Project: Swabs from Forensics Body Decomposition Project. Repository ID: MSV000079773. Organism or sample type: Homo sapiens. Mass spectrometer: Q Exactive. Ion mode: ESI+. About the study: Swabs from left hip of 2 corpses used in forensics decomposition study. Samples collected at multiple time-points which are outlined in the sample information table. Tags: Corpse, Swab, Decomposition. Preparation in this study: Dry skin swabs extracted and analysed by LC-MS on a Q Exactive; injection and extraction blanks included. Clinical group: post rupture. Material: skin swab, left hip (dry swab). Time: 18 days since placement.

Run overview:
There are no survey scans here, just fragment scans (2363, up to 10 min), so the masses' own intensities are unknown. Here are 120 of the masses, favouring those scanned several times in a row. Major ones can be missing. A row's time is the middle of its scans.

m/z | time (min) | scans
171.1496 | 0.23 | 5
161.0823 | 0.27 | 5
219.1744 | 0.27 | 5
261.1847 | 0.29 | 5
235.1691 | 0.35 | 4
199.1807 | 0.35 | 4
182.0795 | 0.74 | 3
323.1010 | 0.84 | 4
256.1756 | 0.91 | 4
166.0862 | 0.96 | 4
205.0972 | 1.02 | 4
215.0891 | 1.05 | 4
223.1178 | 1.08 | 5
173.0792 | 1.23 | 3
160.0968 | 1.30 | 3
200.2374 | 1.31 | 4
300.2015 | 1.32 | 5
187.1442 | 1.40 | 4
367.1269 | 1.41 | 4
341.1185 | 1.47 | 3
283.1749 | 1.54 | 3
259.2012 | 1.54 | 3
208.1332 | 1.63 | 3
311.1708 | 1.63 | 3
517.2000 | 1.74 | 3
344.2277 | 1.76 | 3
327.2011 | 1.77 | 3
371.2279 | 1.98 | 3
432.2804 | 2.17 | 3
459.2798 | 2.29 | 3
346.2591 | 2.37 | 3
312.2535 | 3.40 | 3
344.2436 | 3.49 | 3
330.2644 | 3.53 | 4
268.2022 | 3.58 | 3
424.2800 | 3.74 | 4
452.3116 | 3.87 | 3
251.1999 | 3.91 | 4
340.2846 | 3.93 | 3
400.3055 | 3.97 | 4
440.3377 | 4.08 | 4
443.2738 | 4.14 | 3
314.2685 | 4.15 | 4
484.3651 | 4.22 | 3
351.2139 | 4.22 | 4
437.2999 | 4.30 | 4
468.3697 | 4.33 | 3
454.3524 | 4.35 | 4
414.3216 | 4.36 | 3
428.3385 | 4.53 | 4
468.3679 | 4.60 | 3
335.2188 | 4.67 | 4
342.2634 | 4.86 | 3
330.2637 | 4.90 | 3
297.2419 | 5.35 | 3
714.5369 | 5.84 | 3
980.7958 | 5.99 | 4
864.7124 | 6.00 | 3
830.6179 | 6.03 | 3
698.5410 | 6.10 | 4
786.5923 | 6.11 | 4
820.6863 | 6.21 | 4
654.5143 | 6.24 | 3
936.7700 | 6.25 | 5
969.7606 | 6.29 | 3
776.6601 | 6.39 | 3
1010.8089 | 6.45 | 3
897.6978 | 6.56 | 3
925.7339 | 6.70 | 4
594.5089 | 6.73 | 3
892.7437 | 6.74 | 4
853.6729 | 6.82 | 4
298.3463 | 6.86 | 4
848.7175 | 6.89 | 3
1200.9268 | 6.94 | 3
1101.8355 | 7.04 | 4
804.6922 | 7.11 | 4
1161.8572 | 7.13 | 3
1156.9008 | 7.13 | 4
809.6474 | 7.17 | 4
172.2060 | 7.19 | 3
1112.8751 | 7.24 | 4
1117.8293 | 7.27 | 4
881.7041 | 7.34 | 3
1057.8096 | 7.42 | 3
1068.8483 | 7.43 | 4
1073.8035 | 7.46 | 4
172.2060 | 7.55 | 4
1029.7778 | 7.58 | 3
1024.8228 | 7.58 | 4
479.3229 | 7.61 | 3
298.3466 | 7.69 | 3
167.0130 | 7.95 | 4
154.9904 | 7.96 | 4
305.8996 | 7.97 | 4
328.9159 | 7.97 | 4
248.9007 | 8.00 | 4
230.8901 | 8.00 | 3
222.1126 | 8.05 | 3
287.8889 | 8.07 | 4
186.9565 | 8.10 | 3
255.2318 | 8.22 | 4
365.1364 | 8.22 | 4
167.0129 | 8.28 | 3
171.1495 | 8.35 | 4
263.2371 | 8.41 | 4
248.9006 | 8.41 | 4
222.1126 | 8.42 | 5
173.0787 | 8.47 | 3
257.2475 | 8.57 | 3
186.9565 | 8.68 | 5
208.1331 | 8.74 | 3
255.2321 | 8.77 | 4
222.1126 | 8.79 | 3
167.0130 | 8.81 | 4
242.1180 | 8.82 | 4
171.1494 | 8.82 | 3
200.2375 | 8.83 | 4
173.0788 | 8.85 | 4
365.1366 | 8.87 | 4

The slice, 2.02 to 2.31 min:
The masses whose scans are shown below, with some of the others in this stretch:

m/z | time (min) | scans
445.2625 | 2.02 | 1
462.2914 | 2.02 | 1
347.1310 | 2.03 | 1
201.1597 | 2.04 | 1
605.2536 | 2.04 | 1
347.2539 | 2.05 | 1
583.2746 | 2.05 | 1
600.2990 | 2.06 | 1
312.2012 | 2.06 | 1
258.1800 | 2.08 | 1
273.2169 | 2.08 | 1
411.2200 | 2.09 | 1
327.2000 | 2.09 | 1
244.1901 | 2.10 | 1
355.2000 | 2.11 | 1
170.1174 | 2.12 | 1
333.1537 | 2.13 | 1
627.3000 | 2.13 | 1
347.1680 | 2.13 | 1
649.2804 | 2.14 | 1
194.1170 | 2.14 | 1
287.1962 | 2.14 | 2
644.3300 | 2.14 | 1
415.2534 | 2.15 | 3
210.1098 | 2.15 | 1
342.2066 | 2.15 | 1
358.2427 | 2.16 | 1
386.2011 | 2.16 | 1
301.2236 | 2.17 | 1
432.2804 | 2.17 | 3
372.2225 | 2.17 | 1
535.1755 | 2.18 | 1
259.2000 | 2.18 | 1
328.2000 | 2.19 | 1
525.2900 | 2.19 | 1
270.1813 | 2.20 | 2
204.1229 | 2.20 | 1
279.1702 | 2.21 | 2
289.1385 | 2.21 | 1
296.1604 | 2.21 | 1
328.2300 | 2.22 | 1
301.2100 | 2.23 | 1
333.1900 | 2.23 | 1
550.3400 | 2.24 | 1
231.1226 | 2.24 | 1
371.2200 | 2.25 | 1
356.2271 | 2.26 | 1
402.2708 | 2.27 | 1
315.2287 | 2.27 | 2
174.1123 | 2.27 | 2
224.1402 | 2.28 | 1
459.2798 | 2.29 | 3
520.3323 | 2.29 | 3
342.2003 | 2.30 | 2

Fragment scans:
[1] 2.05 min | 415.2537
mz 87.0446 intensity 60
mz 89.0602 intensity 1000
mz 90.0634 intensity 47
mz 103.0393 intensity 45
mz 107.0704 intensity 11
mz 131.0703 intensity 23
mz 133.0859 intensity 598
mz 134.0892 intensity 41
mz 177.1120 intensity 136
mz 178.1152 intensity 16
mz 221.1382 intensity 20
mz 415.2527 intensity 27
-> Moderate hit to Nonaethylene glycol, OCCOCCOCCOCCOCCOCCOCCOCCOCCO; C18H38O10 as [M+H]+. The formula is firmer than the structure. Belongs to Organic oxygen compounds / Organooxygen compounds.
Assigned peaks:
m/z 87.0446 C4H7O2+
m/z 89.0602 C4H9O2+
m/z 107.0704 C4H11O3+
m/z 131.0703 C6H11O3+
m/z 177.1120 C8H17O4+
m/z 221.1382 C10H21O5+
m/z 415.2527 C18H39O10+ (precursor)

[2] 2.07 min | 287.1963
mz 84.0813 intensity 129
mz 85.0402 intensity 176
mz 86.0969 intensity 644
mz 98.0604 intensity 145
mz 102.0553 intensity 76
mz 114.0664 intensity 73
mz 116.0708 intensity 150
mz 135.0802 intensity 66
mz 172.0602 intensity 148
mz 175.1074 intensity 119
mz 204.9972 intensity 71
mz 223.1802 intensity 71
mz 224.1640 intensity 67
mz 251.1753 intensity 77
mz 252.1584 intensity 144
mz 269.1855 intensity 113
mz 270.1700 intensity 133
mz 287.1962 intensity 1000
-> Likely formula C14H26N2O4 ([M+H]+, ion C14H27N2O4+). Confidence 0.83.
Assigned peaks:
m/z 84.0813 C5H10N+
m/z 85.0402 C3H5N2O+
m/z 86.0969 C5H12N+
m/z 98.0604 C5H8NO+
m/z 102.0553 C4H8NO2+
m/z 116.0708 C5H10NO2+
m/z 135.0802 C9H11O+
m/z 172.0602 C7H10NO4+
m/z 175.1074 C7H15N2O3+
m/z 223.1802 C13H23N2O+ (loss of CH2O2 + H2O)
m/z 224.1640 C13H22NO2+ (loss of CH5NO2)
m/z 251.1753 C14H23N2O2+ (loss of 2 H2O)
m/z 269.1855 C14H25N2O3+ (loss of H2O)
m/z 270.1700 C14H24NO4+ (loss of NH3)
m/z 287.1962 C14H27N2O4+ (precursor)

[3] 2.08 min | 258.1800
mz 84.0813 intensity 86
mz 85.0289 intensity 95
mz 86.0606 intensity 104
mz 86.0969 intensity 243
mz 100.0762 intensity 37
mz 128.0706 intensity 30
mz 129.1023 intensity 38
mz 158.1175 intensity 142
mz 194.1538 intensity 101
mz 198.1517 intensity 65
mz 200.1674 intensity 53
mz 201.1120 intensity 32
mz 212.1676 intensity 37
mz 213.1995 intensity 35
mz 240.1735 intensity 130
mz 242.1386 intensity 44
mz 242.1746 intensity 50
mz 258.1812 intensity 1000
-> Fragments with one fitting formula: 100.0762 C5H10NO+, 86.0969 C5H12N+, 86.0606 C4H8NO+, 85.0289 C4H5O2+, 84.0813 C5H10N+.

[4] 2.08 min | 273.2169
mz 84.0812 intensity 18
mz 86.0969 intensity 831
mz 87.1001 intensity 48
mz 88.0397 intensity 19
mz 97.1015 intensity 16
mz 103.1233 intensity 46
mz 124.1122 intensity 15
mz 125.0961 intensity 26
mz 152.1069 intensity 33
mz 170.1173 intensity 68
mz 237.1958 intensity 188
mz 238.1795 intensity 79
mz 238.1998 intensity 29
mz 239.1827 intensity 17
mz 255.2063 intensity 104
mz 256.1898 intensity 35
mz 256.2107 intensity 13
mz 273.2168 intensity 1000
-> Likely formula C14H28N2O3 ([M+H]+, ion C14H29N2O3+). Confidence 0.99. Class: Fatty Acyls.
Ranked candidates for C14H28N2O3 [M+H]+:
NCCCCCNC(=O)CCCCCCCC(=O)O (in silico), p=20%
none of these, p=80%
Assigned peaks:
m/z 86.0969 C5H12N+
m/z 103.1233 C5H15N2+
m/z 170.1173 C9H16NO2+
m/z 237.1958 C14H25N2O+ (loss of 2 H2O)
m/z 238.1795 C14H24NO2+ (loss of H2O + NH3)
m/z 255.2063 C14H27N2O2+ (loss of H2O)
m/z 256.1898 C14H26NO3+ (loss of NH3)
m/z 273.2168 C14H29N2O3+ (precursor)

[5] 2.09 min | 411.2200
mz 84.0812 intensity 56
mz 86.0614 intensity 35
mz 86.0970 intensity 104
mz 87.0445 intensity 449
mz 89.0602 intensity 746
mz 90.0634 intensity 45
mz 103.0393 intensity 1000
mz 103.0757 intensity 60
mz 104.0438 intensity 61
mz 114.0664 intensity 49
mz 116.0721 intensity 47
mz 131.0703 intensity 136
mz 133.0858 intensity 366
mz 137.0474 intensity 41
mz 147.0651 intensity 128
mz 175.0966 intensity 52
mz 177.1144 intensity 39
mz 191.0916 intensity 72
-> Fragments with one fitting formula: 103.0757 C5H11O2+, 103.0393 C4H7O3+, 89.0602 C4H9O2+, 87.0445 C4H7O2+, 86.0970 C5H12N+, 84.0812 C5H10N+.

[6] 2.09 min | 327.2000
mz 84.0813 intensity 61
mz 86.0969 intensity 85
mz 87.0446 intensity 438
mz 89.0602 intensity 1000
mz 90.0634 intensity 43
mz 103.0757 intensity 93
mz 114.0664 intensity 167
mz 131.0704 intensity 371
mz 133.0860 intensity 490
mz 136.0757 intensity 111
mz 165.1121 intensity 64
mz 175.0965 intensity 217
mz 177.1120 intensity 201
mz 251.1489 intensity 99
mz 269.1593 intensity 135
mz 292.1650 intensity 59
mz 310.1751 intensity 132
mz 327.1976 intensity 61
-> Ion formula C14H31O8+; adduct and structure open. Confidence 0.98. Class: Organooxygen compounds.
Assigned peaks:
m/z 87.0446 C4H7O2+
m/z 89.0602 C4H9O2+
m/z 103.0757 C5H11O2+
m/z 131.0704 C6H11O3+
m/z 165.1121 C7H17O4+
m/z 175.0965 C8H15O4+
m/z 177.1120 C8H17O4+
m/z 251.1489 C11H23O6+ (loss of C3H8O2)
m/z 269.1593 C11H25O7+ (loss of C3H6O)

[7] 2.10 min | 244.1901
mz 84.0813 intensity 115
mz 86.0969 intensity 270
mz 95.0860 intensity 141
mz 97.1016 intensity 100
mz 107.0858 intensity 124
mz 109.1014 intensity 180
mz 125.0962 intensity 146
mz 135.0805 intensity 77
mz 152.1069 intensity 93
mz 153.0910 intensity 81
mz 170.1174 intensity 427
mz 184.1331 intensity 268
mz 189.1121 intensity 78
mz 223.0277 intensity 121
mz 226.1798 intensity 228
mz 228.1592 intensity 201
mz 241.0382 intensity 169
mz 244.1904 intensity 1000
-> Likely formula C13H25NO3 ([M+H]+, ion C13H26NO3+). Confidence 0.76.
Assigned peaks:
m/z 84.0813 C5H10N+
m/z 86.0969 C5H12N+
m/z 95.0860 C7H11+
m/z 97.1016 C7H13+
m/z 107.0858 C8H11+
m/z 109.1014 C8H13+
m/z 125.0962 C8H13O+
m/z 170.1174 C9H16NO2+ (loss of C4H10O)
m/z 184.1331 C10H18NO2+ (loss of C3H8O)
m/z 226.1798 C13H24NO2+ (loss of H2O)
m/z 228.1592 C12H22NO3+ (loss of CH4)
m/z 244.1904 C13H26NO3+ (precursor)

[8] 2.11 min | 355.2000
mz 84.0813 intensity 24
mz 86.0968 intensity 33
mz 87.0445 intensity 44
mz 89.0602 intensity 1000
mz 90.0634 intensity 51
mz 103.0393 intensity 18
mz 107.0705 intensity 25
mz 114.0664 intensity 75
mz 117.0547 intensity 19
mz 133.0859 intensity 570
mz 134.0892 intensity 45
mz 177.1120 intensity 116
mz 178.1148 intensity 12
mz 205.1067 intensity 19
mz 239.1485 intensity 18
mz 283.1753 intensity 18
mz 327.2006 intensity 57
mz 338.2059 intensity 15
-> Fragments with one fitting formula: 114.0664 C4H8N3O+, 89.0602 C4H9O2+.

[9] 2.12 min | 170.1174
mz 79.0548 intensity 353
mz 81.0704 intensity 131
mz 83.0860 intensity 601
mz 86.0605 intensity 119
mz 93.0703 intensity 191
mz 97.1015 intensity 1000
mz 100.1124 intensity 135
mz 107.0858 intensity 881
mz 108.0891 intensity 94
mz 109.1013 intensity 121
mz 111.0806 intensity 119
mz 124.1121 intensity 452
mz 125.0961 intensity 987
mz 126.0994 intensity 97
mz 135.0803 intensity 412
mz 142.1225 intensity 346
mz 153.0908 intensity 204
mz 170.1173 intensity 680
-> Ion formula C9H16NO2+; adduct and structure open. Confidence 1.00.
Assigned peaks:
m/z 79.0548 C6H7+ (loss of C3H9NO2)
m/z 81.0704 C6H9+ (loss of C3H7NO2)
m/z 83.0860 C6H11+ (loss of C3H5NO2)
m/z 86.0605 C4H8NO+ (loss of C5H8O)
m/z 93.0703 C7H9+ (loss of C2H7NO2)
m/z 97.1015 C7H13+ (loss of C2H3NO2)
m/z 100.1124 C6H14N+ (loss of C3H2O2)
m/z 107.0858 C8H11+ (loss of CH5NO2)
m/z 109.1013 C8H13+ (loss of CH3NO2)
m/z 111.0806 C7H11O+ (loss of C2H5NO)
m/z 124.1121 C8H14N+ (loss of CH2O2)
m/z 125.0961 C8H13O+ (loss of CH3NO)
m/z 135.0803 C9H11O+ (loss of H2O + NH3)
m/z 142.1225 C8H16NO+ (loss of CO)
m/z 153.0908 C9H13O2+ (loss of NH3)
m/z 170.1173 C9H16NO2+ (precursor)

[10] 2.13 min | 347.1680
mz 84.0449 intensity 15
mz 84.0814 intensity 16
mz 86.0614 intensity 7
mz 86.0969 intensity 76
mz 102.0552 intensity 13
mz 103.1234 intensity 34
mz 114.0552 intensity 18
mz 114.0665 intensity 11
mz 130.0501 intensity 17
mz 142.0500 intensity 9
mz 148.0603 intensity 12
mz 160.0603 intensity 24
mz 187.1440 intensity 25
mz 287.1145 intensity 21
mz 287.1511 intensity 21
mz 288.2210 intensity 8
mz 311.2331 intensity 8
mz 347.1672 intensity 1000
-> Fragments with one fitting formula: 142.0500 C6H8NO3+, 130.0501 C5H8NO3+, 114.0552 C5H8NO2+, 103.1234 C5H15N2+, 102.0552 C4H8NO2+, 86.0969 C5H12N+, 84.0814 C5H10N+, 84.0449 C4H6NO+.

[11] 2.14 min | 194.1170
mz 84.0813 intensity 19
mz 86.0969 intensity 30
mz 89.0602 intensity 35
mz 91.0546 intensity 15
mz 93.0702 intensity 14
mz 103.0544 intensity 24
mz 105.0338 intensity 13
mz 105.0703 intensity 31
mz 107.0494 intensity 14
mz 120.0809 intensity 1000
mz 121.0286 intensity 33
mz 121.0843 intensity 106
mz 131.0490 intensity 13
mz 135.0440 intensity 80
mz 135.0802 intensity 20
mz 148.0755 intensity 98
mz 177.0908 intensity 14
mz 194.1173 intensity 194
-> Ion formula C11H16NO2+; adduct and structure open. Confidence 1.00.
Assigned peaks:
m/z 120.0809 C8H10N+ (loss of C3H6O2)
m/z 135.0440 C8H7O2+ (loss of C3H9N)
m/z 148.0755 C9H10NO+ (loss of C2H6O)
m/z 194.1173 C11H16NO2+ (precursor)

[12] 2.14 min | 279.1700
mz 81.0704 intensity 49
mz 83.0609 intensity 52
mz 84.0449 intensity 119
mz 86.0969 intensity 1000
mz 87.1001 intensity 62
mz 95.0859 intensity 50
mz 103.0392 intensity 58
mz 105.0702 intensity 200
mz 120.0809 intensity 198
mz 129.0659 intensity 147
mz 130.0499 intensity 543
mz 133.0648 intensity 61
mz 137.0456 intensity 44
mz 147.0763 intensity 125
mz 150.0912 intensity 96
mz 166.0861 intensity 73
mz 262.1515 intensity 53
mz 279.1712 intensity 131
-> Likely formula C15H22N2O3 ([M+H]+, ion C15H23N2O3+). Confidence 0.92. Class: Carboxylic acids and derivatives.
Assigned peaks:
m/z 81.0704 C6H9+
m/z 83.0609 C4H7N2+
m/z 84.0449 C4H6NO+
m/z 86.0969 C5H12N+
m/z 95.0859 C7H11+
m/z 103.0392 C4H7O3+
m/z 105.0702 C8H9+
m/z 120.0809 C8H10N+
m/z 129.0659 C5H9N2O2+
m/z 130.0499 C5H8NO3+
m/z 133.0648 C9H9O+
m/z 147.0763 C5H11N2O3+
m/z 150.0912 C9H12NO+
m/z 166.0861 C9H12NO2+
m/z 279.1712 C15H23N2O3+ (precursor)

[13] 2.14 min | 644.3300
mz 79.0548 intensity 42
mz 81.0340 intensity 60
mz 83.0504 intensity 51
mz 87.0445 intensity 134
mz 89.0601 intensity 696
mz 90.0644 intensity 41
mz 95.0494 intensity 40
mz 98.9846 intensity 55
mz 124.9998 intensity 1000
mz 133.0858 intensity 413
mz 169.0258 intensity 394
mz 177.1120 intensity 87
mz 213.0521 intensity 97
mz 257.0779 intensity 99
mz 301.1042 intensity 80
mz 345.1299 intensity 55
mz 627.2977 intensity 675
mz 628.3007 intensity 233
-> Fragments with one fitting formula: 89.0601 C4H9O2+, 87.0445 C4H7O2+, 81.0340 C5H5O+.

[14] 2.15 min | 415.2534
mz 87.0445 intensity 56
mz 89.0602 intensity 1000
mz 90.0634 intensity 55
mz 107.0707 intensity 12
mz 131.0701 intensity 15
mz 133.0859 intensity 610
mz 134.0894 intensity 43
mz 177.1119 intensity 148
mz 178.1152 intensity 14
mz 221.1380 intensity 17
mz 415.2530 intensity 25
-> Formula C18H38O10, ion [M+H]+. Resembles Nonaethylene glycol (OCCOCCOCCOCCOCCOCCOCCOCCOCCO) but not peak for peak; possibly an isomer.
Assigned peaks:
m/z 87.0445 C4H7O2+
m/z 89.0602 C4H9O2+
m/z 107.0707 C4H11O3+
m/z 131.0701 C6H11O3+
m/z 177.1119 C8H17O4+
m/z 221.1380 C10H21O5+
m/z 415.2530 C18H39O10+ (precursor)

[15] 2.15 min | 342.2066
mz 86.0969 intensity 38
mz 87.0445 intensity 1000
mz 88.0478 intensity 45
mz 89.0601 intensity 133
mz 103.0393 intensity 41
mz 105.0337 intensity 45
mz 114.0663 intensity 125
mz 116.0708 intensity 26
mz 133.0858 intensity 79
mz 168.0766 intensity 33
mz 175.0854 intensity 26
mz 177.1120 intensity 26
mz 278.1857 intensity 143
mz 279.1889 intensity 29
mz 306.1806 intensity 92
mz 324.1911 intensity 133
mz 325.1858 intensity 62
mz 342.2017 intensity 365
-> Candidate ion formulas, none certain: C21H28NO3+ 0.28. Fragments with one fitting formula: 114.0663 C4H8N3O+, 89.0601 C4H9O2+, 87.0445 C4H7O2+.

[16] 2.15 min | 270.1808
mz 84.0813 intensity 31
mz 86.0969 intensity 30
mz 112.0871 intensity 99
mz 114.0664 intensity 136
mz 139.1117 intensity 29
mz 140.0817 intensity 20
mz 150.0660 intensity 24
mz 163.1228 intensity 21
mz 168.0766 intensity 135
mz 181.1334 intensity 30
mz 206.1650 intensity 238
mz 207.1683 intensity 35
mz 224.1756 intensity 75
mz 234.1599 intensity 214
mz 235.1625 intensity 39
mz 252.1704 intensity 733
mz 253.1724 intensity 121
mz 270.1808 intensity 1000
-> Likely formula C13H23N3O3 ([M+H]+, ion C13H24N3O3+). Confidence 0.96.
Assigned peaks:
m/z 84.0813 C5H10N+
m/z 86.0969 C5H12N+
m/z 112.0871 C5H10N3+
m/z 114.0664 C4H8N3O+
m/z 168.0766 C7H10N3O2+
m/z 181.1334 C10H17N2O+ (loss of C3H7NO2)
m/z 206.1650 C12H20N3+ (loss of CH2O2 + H2O)
m/z 224.1756 C12H22N3O+ (loss of CH2O2)
m/z 234.1599 C13H20N3O+ (loss of 2 H2O)
m/z 252.1704 C13H22N3O2+ (loss of H2O)
m/z 270.1808 C13H24N3O3+ (precursor)

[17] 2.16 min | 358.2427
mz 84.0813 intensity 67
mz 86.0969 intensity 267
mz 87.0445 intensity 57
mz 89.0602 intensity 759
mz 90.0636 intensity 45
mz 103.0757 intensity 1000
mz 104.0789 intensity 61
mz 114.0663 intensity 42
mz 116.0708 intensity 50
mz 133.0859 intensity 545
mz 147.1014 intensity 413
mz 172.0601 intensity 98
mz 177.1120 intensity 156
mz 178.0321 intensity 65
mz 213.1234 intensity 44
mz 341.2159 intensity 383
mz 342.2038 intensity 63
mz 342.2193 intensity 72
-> Ion formula C15H36NO8+; adduct and structure open. Confidence 0.99. Class: Organooxygen compounds.
Assigned peaks:
m/z 87.0445 C4H7O2+
m/z 89.0602 C4H9O2+
m/z 103.0757 C5H11O2+
m/z 147.1014 C7H15O3+
m/z 172.0601 C7H10NO4+
m/z 177.1120 C8H17O4+
m/z 341.2159 C15H33O8+ (loss of NH3)

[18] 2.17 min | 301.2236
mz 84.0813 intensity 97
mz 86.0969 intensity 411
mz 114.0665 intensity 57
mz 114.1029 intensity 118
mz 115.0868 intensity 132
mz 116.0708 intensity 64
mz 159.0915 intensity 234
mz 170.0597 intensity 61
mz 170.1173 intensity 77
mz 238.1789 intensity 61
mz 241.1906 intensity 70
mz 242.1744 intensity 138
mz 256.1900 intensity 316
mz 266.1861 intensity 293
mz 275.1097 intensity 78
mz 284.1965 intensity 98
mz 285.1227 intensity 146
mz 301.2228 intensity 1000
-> Candidate ion formulas, none certain: C14H29N4O3+ 0.86. If right, neutral C14H28N4O3, [M+H]+. If C14H29N4O3+: assigned product ions: 284.1965 C14H26N3O3+, 266.1861 C14H24N3O2+, 241.1906 C13H25N2O2+, 170.1173 C9H16NO2+, 159.0915 C10H11N2+, 116.0708 C5H10NO2+, 115.0868 C5H11N2O+, 114.1029 C5H12N3+, 114.0665 C4H8N3O+, 86.0969 C5H12N+, 84.0813 C5H10N+.

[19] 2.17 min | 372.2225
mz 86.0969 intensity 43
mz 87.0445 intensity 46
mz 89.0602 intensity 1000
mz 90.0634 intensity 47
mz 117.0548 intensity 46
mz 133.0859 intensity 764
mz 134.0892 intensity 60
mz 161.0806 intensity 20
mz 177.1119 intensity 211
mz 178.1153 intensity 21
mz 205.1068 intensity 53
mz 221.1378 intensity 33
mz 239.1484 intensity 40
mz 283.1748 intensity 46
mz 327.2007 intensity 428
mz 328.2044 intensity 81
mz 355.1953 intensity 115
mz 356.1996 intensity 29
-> Likely formula C15H30O9 ([M+NH4]+, ion C15H34NO9+). Confidence 0.97. Class: Carboxylic acids and derivatives.
Ranked candidates for C15H30O9 [M+NH4]+:
O=C(O)CCOCCOCCOCCOCCOCCOCCO, p=43%
COC(=O)COCCOCCOCCOCCOCCOCCO, p=9%
none of these, p=48%
Assigned peaks:
m/z 87.0445 C4H7O2+
m/z 89.0602 C4H9O2+
m/z 117.0548 C5H9O3+
m/z 177.1119 C8H17O4+
m/z 283.1748 C12H27O7+ (loss of C3H7NO2)
m/z 327.2007 C14H31O8+ (loss of CH3NO)
m/z 355.1953 C15H31O9+ (loss of NH3)

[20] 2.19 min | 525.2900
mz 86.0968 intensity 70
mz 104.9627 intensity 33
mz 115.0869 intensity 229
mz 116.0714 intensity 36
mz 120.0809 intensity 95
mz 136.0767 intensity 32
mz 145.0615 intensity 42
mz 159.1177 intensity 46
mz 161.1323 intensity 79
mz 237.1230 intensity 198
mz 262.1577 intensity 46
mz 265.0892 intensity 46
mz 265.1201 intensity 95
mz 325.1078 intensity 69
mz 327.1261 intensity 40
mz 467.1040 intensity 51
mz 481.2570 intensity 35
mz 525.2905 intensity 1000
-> Fragments with one fitting formula: 161.1323 C12H17+, 159.1177 C12H15+, 136.0767 C8H10NO+, 120.0809 C8H10N+, 116.0714 C5H10NO2+, 115.0869 C5H11N2O+, 86.0968 C5H12N+.

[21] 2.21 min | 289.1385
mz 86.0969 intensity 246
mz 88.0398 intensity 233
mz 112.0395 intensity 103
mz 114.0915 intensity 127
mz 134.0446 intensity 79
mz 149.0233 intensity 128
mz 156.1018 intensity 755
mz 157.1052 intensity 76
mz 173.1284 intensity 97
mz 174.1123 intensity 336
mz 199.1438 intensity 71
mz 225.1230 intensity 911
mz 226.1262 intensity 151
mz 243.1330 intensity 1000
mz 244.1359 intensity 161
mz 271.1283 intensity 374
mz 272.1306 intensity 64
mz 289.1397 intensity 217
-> Likely formula C12H20N2O6 ([M+H]+, ion C12H21N2O6+). Confidence 0.97.
Assigned peaks:
m/z 86.0969 C5H12N+
m/z 88.0398 C3H6NO2+
m/z 112.0395 C5H6NO2+
m/z 114.0915 C6H12NO+
m/z 134.0446 C4H8NO4+
m/z 149.0233 C8H5O3+
m/z 156.1018 C8H14NO2+
m/z 173.1284 C8H17N2O2+
m/z 174.1123 C8H16NO3+
m/z 199.1438 C10H19N2O2+ (loss of C2H2O4)
m/z 225.1230 C11H17N2O3+ (loss of CH2O2 + H2O)
m/z 271.1283 C12H19N2O5+ (loss of H2O)
m/z 289.1397 C12H21N2O6+ (precursor)

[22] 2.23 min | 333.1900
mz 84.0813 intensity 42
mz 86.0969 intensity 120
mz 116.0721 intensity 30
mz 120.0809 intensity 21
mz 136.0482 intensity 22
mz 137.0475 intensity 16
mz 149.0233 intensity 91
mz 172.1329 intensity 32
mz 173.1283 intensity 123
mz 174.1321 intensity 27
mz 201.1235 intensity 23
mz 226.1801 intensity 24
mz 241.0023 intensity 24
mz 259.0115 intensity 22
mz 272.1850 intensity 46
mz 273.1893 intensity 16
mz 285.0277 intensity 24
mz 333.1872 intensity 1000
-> Fragments with one fitting formula: 120.0809 C8H10N+, 86.0969 C5H12N+, 84.0813 C5H10N+.

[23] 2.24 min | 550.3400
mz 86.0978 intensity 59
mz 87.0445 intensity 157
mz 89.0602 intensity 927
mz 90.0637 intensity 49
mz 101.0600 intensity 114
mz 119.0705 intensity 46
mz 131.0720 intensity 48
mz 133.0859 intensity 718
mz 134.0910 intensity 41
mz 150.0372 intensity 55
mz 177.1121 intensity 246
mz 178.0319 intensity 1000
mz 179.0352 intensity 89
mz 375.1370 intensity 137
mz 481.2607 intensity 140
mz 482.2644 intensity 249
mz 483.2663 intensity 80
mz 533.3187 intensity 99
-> Likely formula C23H48O13 ([M+NH4]+, ion C23H52NO13+). This scan alone may not settle the call. Confidence 0.80.
Assigned peaks:
m/z 87.0445 C4H7O2+
m/z 89.0602 C4H9O2+
m/z 101.0600 C5H9O2+
m/z 119.0705 C5H11O3+
m/z 177.1121 C8H17O4+
m/z 533.3187 C23H49O13+ (loss of NH3)

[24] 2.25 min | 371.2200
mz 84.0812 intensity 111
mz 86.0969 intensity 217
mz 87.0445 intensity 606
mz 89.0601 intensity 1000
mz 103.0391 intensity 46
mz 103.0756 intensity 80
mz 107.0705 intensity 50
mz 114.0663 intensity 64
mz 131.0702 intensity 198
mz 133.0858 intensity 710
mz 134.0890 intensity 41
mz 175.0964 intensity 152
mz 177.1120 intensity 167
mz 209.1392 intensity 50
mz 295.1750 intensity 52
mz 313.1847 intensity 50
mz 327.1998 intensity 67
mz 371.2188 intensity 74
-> Fragments with one fitting formula: 114.0663 C4H8N3O+, 107.0705 C4H11O3+, 103.0756 C5H11O2+, 89.0601 C4H9O2+, 87.0445 C4H7O2+, 86.0969 C5H12N+, 84.0812 C5H10N+.

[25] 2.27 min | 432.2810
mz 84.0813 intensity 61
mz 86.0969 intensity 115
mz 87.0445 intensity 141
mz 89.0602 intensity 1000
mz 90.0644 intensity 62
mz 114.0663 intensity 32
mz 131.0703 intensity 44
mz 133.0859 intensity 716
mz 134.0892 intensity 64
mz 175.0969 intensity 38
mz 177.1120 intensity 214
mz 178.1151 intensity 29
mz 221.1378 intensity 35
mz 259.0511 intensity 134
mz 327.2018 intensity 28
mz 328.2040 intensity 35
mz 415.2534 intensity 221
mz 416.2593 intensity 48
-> This mass peaks at the same time as that of scan 1, and the two masses fit one molecule, C18H38O10, as [M+H]+ there and [M+NH4]+ here. [M+NH4]+ of C18H38O10, probably Nonaethylene glycol, OCCOCCOCCOCCOCCOCCOCCOCCOCCO. Confidence 0.85. Class: Organooxygen compounds.
Ranked candidates for C18H38O10 [M+NH4]+:
Nonaethylene glycol, OCCOCCOCCOCCOCCOCCOCCOCCOCCO, p=85%
none of these, p=15%
Assigned peaks:
m/z 87.0445 C4H7O2+
m/z 89.0602 C4H9O2+ from *CCOCCO
m/z 131.0703 C6H11O3+
m/z 177.1120 C8H17O4+ from *CCOCCOCCOCCO
m/z 415.2534 C18H39O10+ (loss of NH3)

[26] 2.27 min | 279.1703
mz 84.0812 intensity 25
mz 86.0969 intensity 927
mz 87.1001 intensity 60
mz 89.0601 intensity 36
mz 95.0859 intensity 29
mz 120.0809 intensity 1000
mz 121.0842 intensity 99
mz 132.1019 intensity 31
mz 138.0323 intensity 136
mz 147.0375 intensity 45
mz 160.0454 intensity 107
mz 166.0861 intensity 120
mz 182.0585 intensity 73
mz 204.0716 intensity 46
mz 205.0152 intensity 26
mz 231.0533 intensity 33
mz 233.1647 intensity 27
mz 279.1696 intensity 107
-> C15H22N2O3, [M+H]+: H-Leu-Phe-OH or an isomer (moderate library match). CC(C)CC(N)C(=O)NC(Cc1ccccc1)C(=O)O Alternative with the same formula: H-Phe-Leu-OH (CC(C)CC(NC(=O)C(N)Cc1ccccc1)C(=O)O). Belongs to Organic acids and derivatives / Carboxylic acids and derivatives.
Assigned peaks:
m/z 84.0812 C5H10N+
m/z 86.0969 C5H12N+
m/z 120.0809 C8H10N+
m/z 166.0861 C9H12NO2+
m/z 279.1696 C15H23N2O3+ (precursor)

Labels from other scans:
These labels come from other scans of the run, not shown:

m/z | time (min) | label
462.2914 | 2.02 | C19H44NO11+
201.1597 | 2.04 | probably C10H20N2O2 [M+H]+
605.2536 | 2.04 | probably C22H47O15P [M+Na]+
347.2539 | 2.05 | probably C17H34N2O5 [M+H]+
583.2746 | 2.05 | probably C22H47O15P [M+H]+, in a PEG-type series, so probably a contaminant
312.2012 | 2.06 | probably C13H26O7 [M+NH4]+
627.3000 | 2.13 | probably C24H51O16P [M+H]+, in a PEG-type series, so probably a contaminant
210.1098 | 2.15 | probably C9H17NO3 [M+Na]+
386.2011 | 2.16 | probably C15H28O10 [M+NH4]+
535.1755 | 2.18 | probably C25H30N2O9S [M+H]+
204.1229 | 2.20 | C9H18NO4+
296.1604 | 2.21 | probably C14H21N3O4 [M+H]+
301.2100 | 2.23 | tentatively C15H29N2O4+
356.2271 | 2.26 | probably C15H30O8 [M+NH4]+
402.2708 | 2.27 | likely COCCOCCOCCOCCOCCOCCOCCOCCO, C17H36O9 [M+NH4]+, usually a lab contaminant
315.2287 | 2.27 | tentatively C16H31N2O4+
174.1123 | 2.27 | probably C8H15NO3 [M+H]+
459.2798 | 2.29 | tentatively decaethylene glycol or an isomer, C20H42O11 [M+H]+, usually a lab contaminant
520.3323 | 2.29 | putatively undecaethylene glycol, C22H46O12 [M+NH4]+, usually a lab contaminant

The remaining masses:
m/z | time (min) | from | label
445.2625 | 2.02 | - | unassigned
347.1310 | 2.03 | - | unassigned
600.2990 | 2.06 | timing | probably [M+NH4]+ of the molecule that gives 583.2746 (C22H47O15P), in a PEG-type series, so probably a contaminant
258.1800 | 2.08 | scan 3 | unassigned
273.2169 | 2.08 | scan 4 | probably C14H28N2O3 [M+H]+
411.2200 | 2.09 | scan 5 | unassigned
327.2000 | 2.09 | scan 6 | C14H31O8+, in a PEG-type series, so probably a contaminant
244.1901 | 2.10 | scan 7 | probably C13H25NO3 [M+H]+
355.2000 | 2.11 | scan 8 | unassigned
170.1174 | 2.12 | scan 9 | C9H16NO2+
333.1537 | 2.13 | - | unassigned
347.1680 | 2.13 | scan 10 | unassigned
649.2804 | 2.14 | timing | probably [M+Na]+ of the molecule that gives 627.3000 (C24H51O16P), in a PEG-type series, so probably a contaminant
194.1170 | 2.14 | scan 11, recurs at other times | C11H16NO2+ (perhaps background, or a peak's tail)
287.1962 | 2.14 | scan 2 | probably C14H26N2O4 [M+H]+
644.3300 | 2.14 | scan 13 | unassigned
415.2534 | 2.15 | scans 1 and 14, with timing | probably [M+H]+ of the molecule that gives 432.2804 (likely Nonaethylene glycol), usually a lab contaminant
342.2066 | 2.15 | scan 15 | unassigned
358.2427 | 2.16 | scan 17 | C15H36NO8+
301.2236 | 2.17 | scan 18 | unassigned
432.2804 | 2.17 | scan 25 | likely Nonaethylene glycol, C18H38O10 [M+NH4]+, usually a lab contaminant
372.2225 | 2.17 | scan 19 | probably C15H30O9 [M+NH4]+, in a PEG-type series, so probably a contaminant
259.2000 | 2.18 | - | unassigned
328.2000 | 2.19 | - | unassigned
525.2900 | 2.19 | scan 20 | unassigned
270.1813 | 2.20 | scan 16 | probably C13H23N3O3 [M+H]+
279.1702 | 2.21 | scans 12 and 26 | tentatively H-Leu-Phe-OH or an isomer, C15H22N2O3 [M+H]+
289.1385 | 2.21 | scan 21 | probably C12H20N2O6 [M+H]+
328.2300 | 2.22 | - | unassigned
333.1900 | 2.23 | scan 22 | unassigned
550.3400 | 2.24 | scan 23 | probably C23H48O13 [M+NH4]+
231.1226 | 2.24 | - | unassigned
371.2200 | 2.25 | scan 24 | unassigned
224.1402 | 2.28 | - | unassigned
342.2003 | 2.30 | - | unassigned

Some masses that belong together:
- At 2.05 min, 2 masses probably come from one molecule, C22H47O15P, in a PEG-type series, so probably a contaminant: 583.2746 [M+H]+ and 600.2990 [M+NH4]+.
- At 2.13 min, 2 masses probably come from one molecule, C24H51O16P, in a PEG-type series, so probably a contaminant: 627.3000 [M+H]+ and 649.2804 [M+Na]+.
- At 2.17 min, 2 masses probably come from one molecule, likely Nonaethylene glycol (C18H38O10), usually a lab contaminant: 432.2804 [M+NH4]+ and 415.2534 [M+H]+.